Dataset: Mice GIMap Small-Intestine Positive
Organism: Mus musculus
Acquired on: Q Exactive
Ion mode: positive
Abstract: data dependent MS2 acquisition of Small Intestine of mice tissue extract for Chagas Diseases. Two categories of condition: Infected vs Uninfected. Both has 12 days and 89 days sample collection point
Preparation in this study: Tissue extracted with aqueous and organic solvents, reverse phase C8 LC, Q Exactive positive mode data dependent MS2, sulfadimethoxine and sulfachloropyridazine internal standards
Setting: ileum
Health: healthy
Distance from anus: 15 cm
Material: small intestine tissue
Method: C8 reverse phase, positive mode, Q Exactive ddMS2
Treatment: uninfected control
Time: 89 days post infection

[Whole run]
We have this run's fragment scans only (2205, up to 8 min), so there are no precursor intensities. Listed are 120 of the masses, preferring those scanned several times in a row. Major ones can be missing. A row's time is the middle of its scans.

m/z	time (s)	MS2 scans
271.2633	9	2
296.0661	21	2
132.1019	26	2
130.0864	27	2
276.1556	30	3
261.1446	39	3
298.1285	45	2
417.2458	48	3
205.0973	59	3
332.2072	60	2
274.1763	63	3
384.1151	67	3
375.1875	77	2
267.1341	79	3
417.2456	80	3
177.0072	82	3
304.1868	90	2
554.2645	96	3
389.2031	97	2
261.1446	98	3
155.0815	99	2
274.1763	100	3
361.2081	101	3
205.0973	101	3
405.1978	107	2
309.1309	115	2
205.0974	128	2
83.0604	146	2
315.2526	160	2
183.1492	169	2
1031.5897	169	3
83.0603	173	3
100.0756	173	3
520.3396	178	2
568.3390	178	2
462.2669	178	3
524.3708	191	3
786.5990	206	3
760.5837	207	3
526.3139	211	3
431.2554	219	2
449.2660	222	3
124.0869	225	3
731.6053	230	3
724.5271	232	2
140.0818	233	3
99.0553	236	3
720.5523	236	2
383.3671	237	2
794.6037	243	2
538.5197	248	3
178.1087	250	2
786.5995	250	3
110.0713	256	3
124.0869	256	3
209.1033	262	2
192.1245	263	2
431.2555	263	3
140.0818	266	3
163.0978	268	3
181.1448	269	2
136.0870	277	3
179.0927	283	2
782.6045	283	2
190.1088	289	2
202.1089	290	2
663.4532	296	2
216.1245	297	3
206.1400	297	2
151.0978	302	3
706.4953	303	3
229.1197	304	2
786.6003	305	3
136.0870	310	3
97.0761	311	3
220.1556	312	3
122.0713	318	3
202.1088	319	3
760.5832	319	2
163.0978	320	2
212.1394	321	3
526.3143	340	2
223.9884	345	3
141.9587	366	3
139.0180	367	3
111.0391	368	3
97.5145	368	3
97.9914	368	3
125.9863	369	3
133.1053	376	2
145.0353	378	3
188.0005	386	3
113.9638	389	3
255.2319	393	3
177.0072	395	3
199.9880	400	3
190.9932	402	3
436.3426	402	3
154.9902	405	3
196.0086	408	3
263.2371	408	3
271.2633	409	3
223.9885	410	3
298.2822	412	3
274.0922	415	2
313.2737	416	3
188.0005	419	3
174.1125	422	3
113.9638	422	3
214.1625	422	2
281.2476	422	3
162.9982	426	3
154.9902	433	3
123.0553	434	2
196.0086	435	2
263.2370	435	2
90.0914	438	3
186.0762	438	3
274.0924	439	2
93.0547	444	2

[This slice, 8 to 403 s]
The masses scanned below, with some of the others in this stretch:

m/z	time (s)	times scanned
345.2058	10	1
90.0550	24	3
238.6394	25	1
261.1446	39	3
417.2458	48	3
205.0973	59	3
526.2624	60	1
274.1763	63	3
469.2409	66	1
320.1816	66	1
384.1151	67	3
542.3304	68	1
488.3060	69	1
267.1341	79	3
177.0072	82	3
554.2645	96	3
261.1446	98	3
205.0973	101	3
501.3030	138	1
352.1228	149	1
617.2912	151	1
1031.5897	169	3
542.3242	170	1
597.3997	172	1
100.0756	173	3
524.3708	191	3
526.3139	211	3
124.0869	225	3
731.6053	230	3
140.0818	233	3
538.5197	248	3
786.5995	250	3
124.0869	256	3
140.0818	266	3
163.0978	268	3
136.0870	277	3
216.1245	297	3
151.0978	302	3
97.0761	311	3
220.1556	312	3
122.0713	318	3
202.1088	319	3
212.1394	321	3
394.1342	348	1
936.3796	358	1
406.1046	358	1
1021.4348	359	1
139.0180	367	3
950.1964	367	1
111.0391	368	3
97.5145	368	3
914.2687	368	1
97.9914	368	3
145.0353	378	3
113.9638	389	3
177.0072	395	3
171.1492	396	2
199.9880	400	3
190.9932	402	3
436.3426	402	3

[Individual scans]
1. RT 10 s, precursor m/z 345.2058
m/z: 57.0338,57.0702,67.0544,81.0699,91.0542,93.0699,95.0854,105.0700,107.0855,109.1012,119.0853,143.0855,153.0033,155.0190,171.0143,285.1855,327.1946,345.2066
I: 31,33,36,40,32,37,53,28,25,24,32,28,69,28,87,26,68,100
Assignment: Composition C21H29O4+; not identified further.
Annotated peaks: 57.0338: C3H5O+ | 57.0702: C4H9+ | 67.0544: C5H7+ | 81.0699: C6H9+ | 91.0542: C7H7+ | 93.0699: C7H9+ | 95.0854: C7H11+ | 105.0700: C8H9+ | 107.0855: C8H11+ | 109.1012: C8H13+ | 119.0853: C9H11+ | 143.0855: C11H11+ | 285.1855: C19H25O2+ (loss of C2H4O2) | 327.1946: C21H27O3+ (loss of H2O) | 345.2066: C21H29O4+ precursor

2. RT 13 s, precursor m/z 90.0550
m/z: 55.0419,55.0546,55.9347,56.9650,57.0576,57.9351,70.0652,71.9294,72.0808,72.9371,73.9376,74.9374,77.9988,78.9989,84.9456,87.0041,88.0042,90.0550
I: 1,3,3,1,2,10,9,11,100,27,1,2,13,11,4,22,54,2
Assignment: Composition C3H8NO2+; not identified further. Some main peaks are unassigned, so the spectrum may be mixed.

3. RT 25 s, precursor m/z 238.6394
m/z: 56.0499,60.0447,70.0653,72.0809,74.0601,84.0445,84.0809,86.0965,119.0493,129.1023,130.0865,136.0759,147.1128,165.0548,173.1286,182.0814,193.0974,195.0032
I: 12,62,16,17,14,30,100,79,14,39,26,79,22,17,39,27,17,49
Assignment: No formula scored well. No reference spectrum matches.

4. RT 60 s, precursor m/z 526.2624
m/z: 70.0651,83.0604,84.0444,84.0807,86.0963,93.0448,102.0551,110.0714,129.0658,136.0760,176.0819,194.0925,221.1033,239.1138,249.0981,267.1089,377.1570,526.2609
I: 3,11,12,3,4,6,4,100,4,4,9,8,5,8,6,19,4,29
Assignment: Ion C22H36N7O8+, likely [M+H]+ of C22H35N7O8; structure open. Class: Polypeptides.
Annotated peaks: 83.0604: C4H7N2+ | 84.0444: C4H6NO+ | 86.0963: C5H12N+ | 93.0448: C5H5N2+ | 102.0551: C4H8NO2+ | 110.0714: C5H8N3+ | 176.0819: C9H10N3O+ | 194.0925: C9H12N3O2+ | 221.1033: C10H13N4O2+ | 239.1138: C10H15N4O3+ | 249.0981: C11H13N4O3+ | 267.1089: C11H15N4O4+ | 377.1570: C16H21N6O5+ (loss of C6H15NO3) | 526.2609: C22H36N7O8+ precursor
Chance of each structure for C22H35N7O8 [M+H]+: CC(C)CC(NC(=O)C(CCC(N)=O)NC(=O)C(CCC(=O)O)NC(=O)C(N)Cc1cnc[nH]1)C(=O)O (in silico), p=0.12 | CCC(C)C(NC(=O)C(CCC(N)=O)NC(=O)C(CCC(=O)O)NC(=O)C(N)Cc1cnc[nH]1)C(=O)O (in silico), p=0.06 | other, p=0.82

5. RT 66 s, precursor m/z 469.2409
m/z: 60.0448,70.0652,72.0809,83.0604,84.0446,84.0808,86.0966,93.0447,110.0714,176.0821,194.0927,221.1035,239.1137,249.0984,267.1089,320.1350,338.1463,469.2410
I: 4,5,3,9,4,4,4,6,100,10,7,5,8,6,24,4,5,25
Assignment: Ion C20H33N6O7+, likely [M+H]+ of C20H32N6O7; structure open.
Annotated peaks: 70.0652: C4H8N+ | 83.0604: C4H7N2+ | 86.0966: C5H12N+ | 93.0447: C5H5N2+ | 110.0714: C5H8N3+ | 176.0821: C9H10N3O+ | 194.0927: C9H12N3O2+ | 221.1035: C10H13N4O2+ | 239.1137: C10H15N4O3+ | 249.0984: C11H13N4O3+ | 267.1089: C11H15N4O4+ | 320.1350: C14H18N5O4+ (loss of C6H15NO3) | 338.1463: C14H20N5O5+ (loss of C6H13NO2) | 469.2410: C20H33N6O7+ precursor
Chance of each structure for C20H32N6O7 [M+H]+: CC(C)CC(NC(=O)C(C)NC(=O)C(CCC(=O)O)NC(=O)C(N)Cc1cnc[nH]1)C(=O)O (in silico), p=0.11 | CCC(C)C(NC(=O)C(C)NC(=O)C(CCC(=O)O)NC(=O)C(N)Cc1cnc[nH]1)C(=O)O (in silico), p=0.07 | other, p=0.82

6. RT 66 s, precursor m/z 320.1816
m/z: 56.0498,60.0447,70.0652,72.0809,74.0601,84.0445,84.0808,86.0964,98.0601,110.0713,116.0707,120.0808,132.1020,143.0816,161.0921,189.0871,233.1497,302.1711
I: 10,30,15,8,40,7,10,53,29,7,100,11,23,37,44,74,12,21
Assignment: Ion C13H26N3O6+, likely [M+H]+ of C13H25N3O6; structure open. Class: Carboxylic acids and derivatives.
Annotated peaks: 56.0498: C3H6N+ | 60.0447: C2H6NO+ | 70.0652: C4H8N+ | 72.0809: C4H10N+ | 74.0601: C3H8NO+ | 84.0445: C4H6NO+ | 84.0808: C5H10N+ | 86.0964: C5H12N+ | 98.0601: C5H8NO+ | 110.0713: C5H8N3+ | 116.0707: C5H10NO2+ | 120.0808: C8H10N+ | 132.1020: C6H14NO2+ (loss of C7H12N2O4) | 143.0816: C6H11N2O2+ (loss of C7H15NO4) | 161.0921: C6H13N2O3+ (loss of C7H13NO3) | 189.0871: C7H13N2O4+ (loss of C6H13NO2) | 233.1497: C10H21N2O4+ (loss of C3H5NO2) | 302.1711: C13H24N3O5+ (loss of H2O)
Chance of each structure for C13H25N3O6 [M+H]+: Ser-Thr-Ile, CCC(C)C(NC(=O)C(NC(=O)C(N)CO)C(C)O)C(=O)O, p=0.11 | Ser-Thr-Leu, CC(C)CC(NC(=O)C(NC(=O)C(N)CO)C(C)O)C(=O)O, p=0.09 | other, p=0.80

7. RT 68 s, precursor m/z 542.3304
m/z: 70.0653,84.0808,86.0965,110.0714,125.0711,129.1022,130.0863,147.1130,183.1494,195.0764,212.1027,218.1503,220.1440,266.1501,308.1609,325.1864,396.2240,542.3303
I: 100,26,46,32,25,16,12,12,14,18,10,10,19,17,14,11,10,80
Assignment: Ion C24H44N7O7+, likely [M+H]+ of C24H43N7O7; structure open. Class: Polypeptides.
Annotated peaks: 70.0653: C4H8N+ | 84.0808: C5H10N+ | 86.0965: C5H12N+ | 110.0714: C5H8N3+ | 125.0711: C6H9N2O+ | 129.1022: C6H13N2O+ | 130.0863: C6H12NO2+ | 147.1130: C6H15N2O2+ | 183.1494: C10H19N2O+ | 195.0764: C9H11N2O3+ | 212.1027: C9H14N3O3+ | 218.1503: C9H20N3O3+ | 220.1440: C12H18N3O+ | 266.1501: C13H20N3O3+ | 308.1609: C15H22N3O4+ | 325.1864: C15H25N4O4+ | 396.2240: C18H30N5O5+ (loss of C6H14N2O2) | 542.3303: C24H44N7O7+ precursor
Chance of each structure for C24H43N7O7 [M+H]+: CC(C)CC(NC(=O)C1CCCN1C(=O)C(N)CC(N)=O)C(=O)NC(C)C(=O)NC(CCCCN)C(=O)O (in silico), p=0.15 | other, p=0.85

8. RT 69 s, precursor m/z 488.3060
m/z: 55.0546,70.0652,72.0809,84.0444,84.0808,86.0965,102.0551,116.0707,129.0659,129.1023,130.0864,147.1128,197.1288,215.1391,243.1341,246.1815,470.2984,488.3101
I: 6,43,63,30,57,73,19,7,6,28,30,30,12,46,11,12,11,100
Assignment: Ion C22H42N5O7+, likely [M+H]+ of C22H41N5O7; structure open. Class: Polypeptides.
Annotated peaks: 55.0546: C4H7+ | 70.0652: C4H8N+ | 72.0809: C4H10N+ | 84.0444: C4H6NO+ | 84.0808: C5H10N+ | 86.0965: C5H12N+ | 102.0551: C4H8NO2+ | 116.0707: C5H10NO2+ | 129.0659: C5H9N2O2+ | 129.1023: C6H13N2O+ | 130.0864: C6H12NO2+ | 147.1128: C6H15N2O2+ | 197.1288: C10H17N2O2+ | 215.1391: C10H19N2O3+ | 243.1341: C11H19N2O4+ | 246.1815: C11H24N3O3+ | 470.2984: C22H40N5O6+ (loss of H2O) | 488.3101: C22H42N5O7+ precursor
Chance of each structure for C22H41N5O7 [M+H]+: CC(C)CC(NC(=O)C(N)CCC(=O)O)C(=O)NC(C(=O)NC(CCCCN)C(=O)O)C(C)C (in silico), p=0.05 | CCC(C)C(NC(=O)C(N)CCC(=O)O)C(=O)NC(C(=O)NC(CCCCN)C(=O)O)C(C)C (in silico), p=0.03 | CC(C)CC(N)C(=O)NC(CCC(=O)O)C(=O)NC(C(=O)NC(CCCCN)C(=O)O)C(C)C (in silico), p=0.03 | other, p=0.89

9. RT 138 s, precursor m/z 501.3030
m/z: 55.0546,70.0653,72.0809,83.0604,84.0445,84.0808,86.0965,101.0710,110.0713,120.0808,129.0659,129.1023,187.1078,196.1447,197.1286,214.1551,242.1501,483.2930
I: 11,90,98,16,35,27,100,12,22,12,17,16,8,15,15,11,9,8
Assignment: Ion C22H41N6O7+, likely [M+H]+ of C22H40N6O7; structure open.
Annotated peaks: 55.0546: C4H7+ | 70.0653: C4H8N+ | 72.0809: C4H10N+ | 83.0604: C4H7N2+ | 84.0445: C4H6NO+ | 84.0808: C5H10N+ | 86.0965: C5H12N+ | 101.0710: C4H9N2O+ | 110.0713: C5H8N3+ | 120.0808: C8H10N+ | 129.0659: C5H9N2O2+ | 129.1023: C6H13N2O+ | 187.1078: C8H15N2O3+ | 196.1447: C10H18N3O+ | 197.1286: C10H17N2O2+ | 214.1551: C10H20N3O2+ | 242.1501: C11H20N3O3+ | 483.2930: C22H39N6O6+ (loss of H2O)

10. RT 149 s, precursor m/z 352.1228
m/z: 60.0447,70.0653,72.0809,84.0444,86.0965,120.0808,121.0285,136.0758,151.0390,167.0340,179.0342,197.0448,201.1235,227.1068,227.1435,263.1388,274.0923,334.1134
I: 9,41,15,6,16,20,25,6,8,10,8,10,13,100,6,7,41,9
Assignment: Ion C13H22NO10+, likely [M+H]+ of C13H21NO10; structure open.
Annotated peaks: 60.0447: C2H6NO+ | 70.0653: C4H8N+ | 72.0809: C4H10N+ | 84.0444: C4H6NO+ | 86.0965: C5H12N+ | 120.0808: C8H10N+ | 121.0285: C7H5O2+ | 136.0758: C8H10NO+ | 151.0390: C8H7O3+ | 167.0340: C8H7O4+ | 179.0342: C9H7O4+ | 274.0923: C11H16NO7+ (loss of C2H6O3) | 334.1134: C13H20NO9+ (loss of H2O)
Chance of each structure for C13H21NO10 [M+H]+: N-Acetyl-9-O-acetylneuraminic acid, CC(=O)NC1C(O)CC(O)(C(=O)O)OC1C(O)C(O)COC(C)=O, p=0.11 | CC(=O)NC1C(OC(C)=O)CC(O)(C(=O)O)OC1C(O)C(O)CO, p=0.06 | CC(=O)NC1C(O)CC(OC(C)=O)(C(=O)O)OC1C(O)C(O)CO, p=0.05 | 7-O-Acetyl-N-acetylneuraminic acid, CC(=O)NC1C(O)CC(O)(C(=O)O)OC1C(OC(C)=O)C(O)CO, p=0.04 | other, p=0.74

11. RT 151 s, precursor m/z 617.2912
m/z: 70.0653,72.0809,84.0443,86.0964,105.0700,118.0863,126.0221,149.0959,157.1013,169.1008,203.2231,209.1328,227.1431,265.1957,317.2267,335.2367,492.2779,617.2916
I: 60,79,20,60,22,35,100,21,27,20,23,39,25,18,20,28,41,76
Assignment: By mass alone: 169.1008 C13H13+, 157.1013 C12H13+, 149.0959 C10H13O+, 118.0863 C5H12NO2+, 105.0700 C8H9+, 86.0964 C5H12N+, 84.0443 C4H6NO+, 72.0809 C4H10N+, 70.0653 C4H8N+. No formula scored well. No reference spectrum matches.

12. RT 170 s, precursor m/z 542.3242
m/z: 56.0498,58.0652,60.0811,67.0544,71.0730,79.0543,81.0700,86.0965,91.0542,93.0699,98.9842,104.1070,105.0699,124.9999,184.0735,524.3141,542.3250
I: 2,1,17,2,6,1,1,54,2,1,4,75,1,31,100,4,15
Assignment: Best ion formula, uncertain: C26H50NNaO7P+. This ion alone may not settle the call.
Annotated peaks: 60.0811: C3H10N+ | 86.0965: C5H12N+ | 104.1070: C5H14NO+ | 542.3250: C26H50NNaO7P+ precursor

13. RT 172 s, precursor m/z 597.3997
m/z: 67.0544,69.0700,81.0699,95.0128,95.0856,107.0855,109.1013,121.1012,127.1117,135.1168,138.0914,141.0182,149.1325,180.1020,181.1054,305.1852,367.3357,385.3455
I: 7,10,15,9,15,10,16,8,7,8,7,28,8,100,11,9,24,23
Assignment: Ion C33H57O9+, likely [M+H]+ of C33H56O9; structure open. Class: Steroids and steroid derivatives. This scan alone may not settle the call.
Annotated peaks: 67.0544: C5H7+ | 69.0700: C5H9+ | 81.0699: C6H9+ | 95.0128: C5H3O2+ | 95.0856: C7H11+ | 107.0855: C8H11+ | 109.1013: C8H13+ | 121.1012: C9H13+ | 127.1117: C8H15O+ | 135.1168: C10H15+ | 141.0182: C6H5O4+ | 149.1325: C11H17+ | 367.3357: C27H43+ | 385.3455: C27H45O+

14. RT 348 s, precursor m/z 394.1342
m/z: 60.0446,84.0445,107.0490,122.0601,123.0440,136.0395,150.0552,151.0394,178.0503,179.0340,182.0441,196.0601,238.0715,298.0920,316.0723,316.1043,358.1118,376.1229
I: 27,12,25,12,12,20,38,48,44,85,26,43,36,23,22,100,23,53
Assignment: Composition C15H24NO11+; not identified further.
Annotated peaks: 60.0446: C2H6NO+ | 84.0445: C4H6NO+ | 107.0490: C7H7O+ | 122.0601: C7H8NO+ | 123.0440: C7H7O2+ | 136.0395: C7H6NO2+ | 150.0552: C8H8NO2+ | 151.0394: C8H7O3+ | 178.0503: C9H8NO3+ | 179.0340: C9H7O4+ | 182.0441: C8H8NO4+ | 196.0601: C9H10NO4+ (loss of C6H14O7) | 298.0920: C13H16NO7+ | 376.1229: C15H22NO10+ (loss of H2O)

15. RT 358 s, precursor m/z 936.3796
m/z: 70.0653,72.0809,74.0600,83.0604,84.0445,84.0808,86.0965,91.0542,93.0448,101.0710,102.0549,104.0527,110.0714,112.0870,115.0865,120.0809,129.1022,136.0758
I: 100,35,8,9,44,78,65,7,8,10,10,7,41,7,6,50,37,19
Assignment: By mass alone: 136.0758 C8H10NO+, 129.1022 C6H13N2O+, 120.0809 C8H10N+, 115.0865 C5H11N2O+, 112.0870 C5H10N3+, 110.0714 C5H8N3+, 102.0549 C4H8NO2+, 101.0710 C4H9N2O+, 93.0448 C5H5N2+, 91.0542 C7H7+, 86.0965 C5H12N+, 84.0808 C5H10N+, 84.0445 C4H6NO+, 83.0604 C4H7N2+, 74.0600 C3H8NO+, 72.0809 C4H10N+, 70.0653 C4H8N+. No formula scored well. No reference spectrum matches.

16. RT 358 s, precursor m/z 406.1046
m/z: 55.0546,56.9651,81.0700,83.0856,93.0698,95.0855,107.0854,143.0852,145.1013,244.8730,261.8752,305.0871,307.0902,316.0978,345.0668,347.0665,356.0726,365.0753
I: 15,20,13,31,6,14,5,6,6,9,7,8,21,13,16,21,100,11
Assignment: By mass alone: 145.1013 C11H13+, 143.0852 C11H11+, 107.0854 C8H11+, 95.0855 C7H11+, 93.0698 C7H9+, 83.0856 C6H11+, 81.0700 C6H9+, 55.0546 C4H7+. No formula scored well. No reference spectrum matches.

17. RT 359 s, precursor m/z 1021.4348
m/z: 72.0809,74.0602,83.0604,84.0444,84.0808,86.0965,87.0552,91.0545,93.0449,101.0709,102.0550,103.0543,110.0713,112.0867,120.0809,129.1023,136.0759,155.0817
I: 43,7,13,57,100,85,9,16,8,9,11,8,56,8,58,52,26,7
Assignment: By mass alone: 155.0817 C7H11N2O2+, 136.0759 C8H10NO+, 129.1023 C6H13N2O+, 120.0809 C8H10N+, 112.0867 C5H10N3+, 110.0713 C5H8N3+, 103.0543 C8H7+, 102.0550 C4H8NO2+, 101.0709 C4H9N2O+, 93.0449 C5H5N2+, 91.0545 C7H7+, 87.0552 C3H7N2O+, 86.0965 C5H12N+, 84.0808 C5H10N+, 84.0444 C4H6NO+, 83.0604 C4H7N2+, 74.0602 C3H8NO+, 72.0809 C4H10N+. No formula scored well. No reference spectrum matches.

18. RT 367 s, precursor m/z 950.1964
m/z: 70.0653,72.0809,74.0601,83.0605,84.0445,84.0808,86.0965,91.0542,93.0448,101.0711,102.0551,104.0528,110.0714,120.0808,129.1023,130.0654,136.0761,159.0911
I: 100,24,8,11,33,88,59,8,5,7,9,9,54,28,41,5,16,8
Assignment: By mass alone: 159.0911 C10H11N2+, 136.0761 C8H10NO+, 130.0654 C9H8N+, 129.1023 C6H13N2O+, 120.0808 C8H10N+, 110.0714 C5H8N3+, 102.0551 C4H8NO2+, 101.0711 C4H9N2O+, 93.0448 C5H5N2+, 91.0542 C7H7+, 86.0965 C5H12N+, 84.0808 C5H10N+, 84.0445 C4H6NO+, 83.0605 C4H7N2+, 74.0601 C3H8NO+, 72.0809 C4H10N+, 70.0653 C4H8N+. No formula scored well. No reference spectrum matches.

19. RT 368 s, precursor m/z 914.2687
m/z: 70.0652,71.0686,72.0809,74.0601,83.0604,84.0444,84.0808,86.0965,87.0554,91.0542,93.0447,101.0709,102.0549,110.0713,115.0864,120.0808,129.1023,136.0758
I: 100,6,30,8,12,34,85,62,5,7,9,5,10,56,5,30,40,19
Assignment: By mass alone: 136.0758 C8H10NO+, 129.1023 C6H13N2O+, 120.0808 C8H10N+, 110.0713 C5H8N3+, 102.0549 C4H8NO2+, 101.0709 C4H9N2O+, 93.0447 C5H5N2+, 91.0542 C7H7+, 87.0554 C3H7N2O+, 86.0965 C5H12N+, 84.0808 C5H10N+, 84.0444 C4H6NO+, 83.0604 C4H7N2+, 74.0601 C3H8NO+, 72.0809 C4H10N+, 70.0652 C4H8N+. No formula scored well. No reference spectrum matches.

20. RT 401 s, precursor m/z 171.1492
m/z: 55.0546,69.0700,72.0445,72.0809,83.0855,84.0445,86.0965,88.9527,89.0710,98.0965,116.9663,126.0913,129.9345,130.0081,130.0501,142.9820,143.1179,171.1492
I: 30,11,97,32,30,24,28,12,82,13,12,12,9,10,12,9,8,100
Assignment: Ion C9H19N2O+, likely [M+H]+ of C9H18N2O; structure open.
Annotated peaks: 55.0546: C4H7+ (loss of C5H12N2O) | 69.0700: C5H9+ (loss of C4H10N2O) | 72.0445: C3H6NO+ (loss of C6H13N) | 72.0809: C4H10N+ (loss of C5H9NO) | 83.0855: C6H11+ (loss of C3H8N2O) | 84.0445: C4H6NO+ (loss of C5H13N) | 86.0965: C5H12N+ (loss of C4H7NO) | 89.0710: C3H9N2O+ (loss of C6H10) | 98.0965: C6H12N+ (loss of C3H7NO) | 126.0913: C7H12NO+ (loss of C2H7N) | 143.1179: C7H15N2O+ (loss of C2H4) | 171.1492: C9H19N2O+ precursor
Chance of each structure for C9H18N2O [M+H]+: 3-Cyclohexyl-1,1-dimethylurea, CN(C)C(=O)NC1CCCCC1, p=0.16 | other, p=0.84

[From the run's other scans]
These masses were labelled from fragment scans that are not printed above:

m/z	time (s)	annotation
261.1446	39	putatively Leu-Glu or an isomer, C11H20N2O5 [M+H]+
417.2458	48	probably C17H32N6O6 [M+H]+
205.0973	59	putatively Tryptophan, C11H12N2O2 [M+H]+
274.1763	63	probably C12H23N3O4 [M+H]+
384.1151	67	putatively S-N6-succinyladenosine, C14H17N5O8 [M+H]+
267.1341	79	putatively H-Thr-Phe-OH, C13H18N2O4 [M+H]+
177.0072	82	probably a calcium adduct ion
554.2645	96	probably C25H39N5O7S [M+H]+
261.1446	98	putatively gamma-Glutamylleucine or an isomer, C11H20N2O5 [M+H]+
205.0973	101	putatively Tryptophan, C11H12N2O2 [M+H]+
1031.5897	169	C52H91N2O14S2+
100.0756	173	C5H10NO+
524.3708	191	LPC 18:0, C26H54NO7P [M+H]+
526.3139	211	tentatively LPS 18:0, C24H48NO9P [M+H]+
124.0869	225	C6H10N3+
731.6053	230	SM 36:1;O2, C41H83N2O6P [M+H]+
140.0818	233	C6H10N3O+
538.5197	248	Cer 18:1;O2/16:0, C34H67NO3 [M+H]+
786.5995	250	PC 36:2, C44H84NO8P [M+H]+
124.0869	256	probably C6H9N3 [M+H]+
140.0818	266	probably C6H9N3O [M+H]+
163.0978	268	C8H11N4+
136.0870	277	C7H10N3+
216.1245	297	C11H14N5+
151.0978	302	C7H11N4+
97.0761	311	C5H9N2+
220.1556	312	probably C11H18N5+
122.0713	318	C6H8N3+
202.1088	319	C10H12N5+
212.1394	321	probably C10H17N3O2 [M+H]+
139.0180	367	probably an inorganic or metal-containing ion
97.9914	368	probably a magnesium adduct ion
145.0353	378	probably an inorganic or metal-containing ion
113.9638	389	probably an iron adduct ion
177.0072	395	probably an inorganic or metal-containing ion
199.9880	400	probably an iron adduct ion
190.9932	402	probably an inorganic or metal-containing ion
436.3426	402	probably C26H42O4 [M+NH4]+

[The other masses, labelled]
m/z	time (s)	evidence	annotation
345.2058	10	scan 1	C21H29O4+
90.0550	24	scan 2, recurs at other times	probably C3H8NO2+ (the spectrum may be mixed) (perhaps background, or a peak's tail)
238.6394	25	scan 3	unlabelled
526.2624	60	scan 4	probably C22H35N7O8 [M+H]+
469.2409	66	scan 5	probably C20H32N6O7 [M+H]+
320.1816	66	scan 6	probably C13H25N3O6 [M+H]+
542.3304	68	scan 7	probably C24H43N7O7 [M+H]+
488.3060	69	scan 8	probably C22H41N5O7 [M+H]+
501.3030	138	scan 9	probably C22H40N6O7 [M+H]+
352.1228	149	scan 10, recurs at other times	probably C13H21NO10 [M+H]+ (perhaps background, or a peak's tail)
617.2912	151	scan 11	unlabelled
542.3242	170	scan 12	tentatively C26H50NNaO7P+
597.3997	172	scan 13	probably C33H56O9 [M+H]+
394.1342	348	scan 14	C15H24NO11+
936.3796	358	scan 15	unlabelled
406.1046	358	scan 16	unlabelled
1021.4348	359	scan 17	unlabelled
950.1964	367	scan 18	unlabelled
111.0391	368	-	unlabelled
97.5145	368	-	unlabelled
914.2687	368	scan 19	unlabelled
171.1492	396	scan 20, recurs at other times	probably C9H18N2O [M+H]+ (perhaps background, or a peak's tail)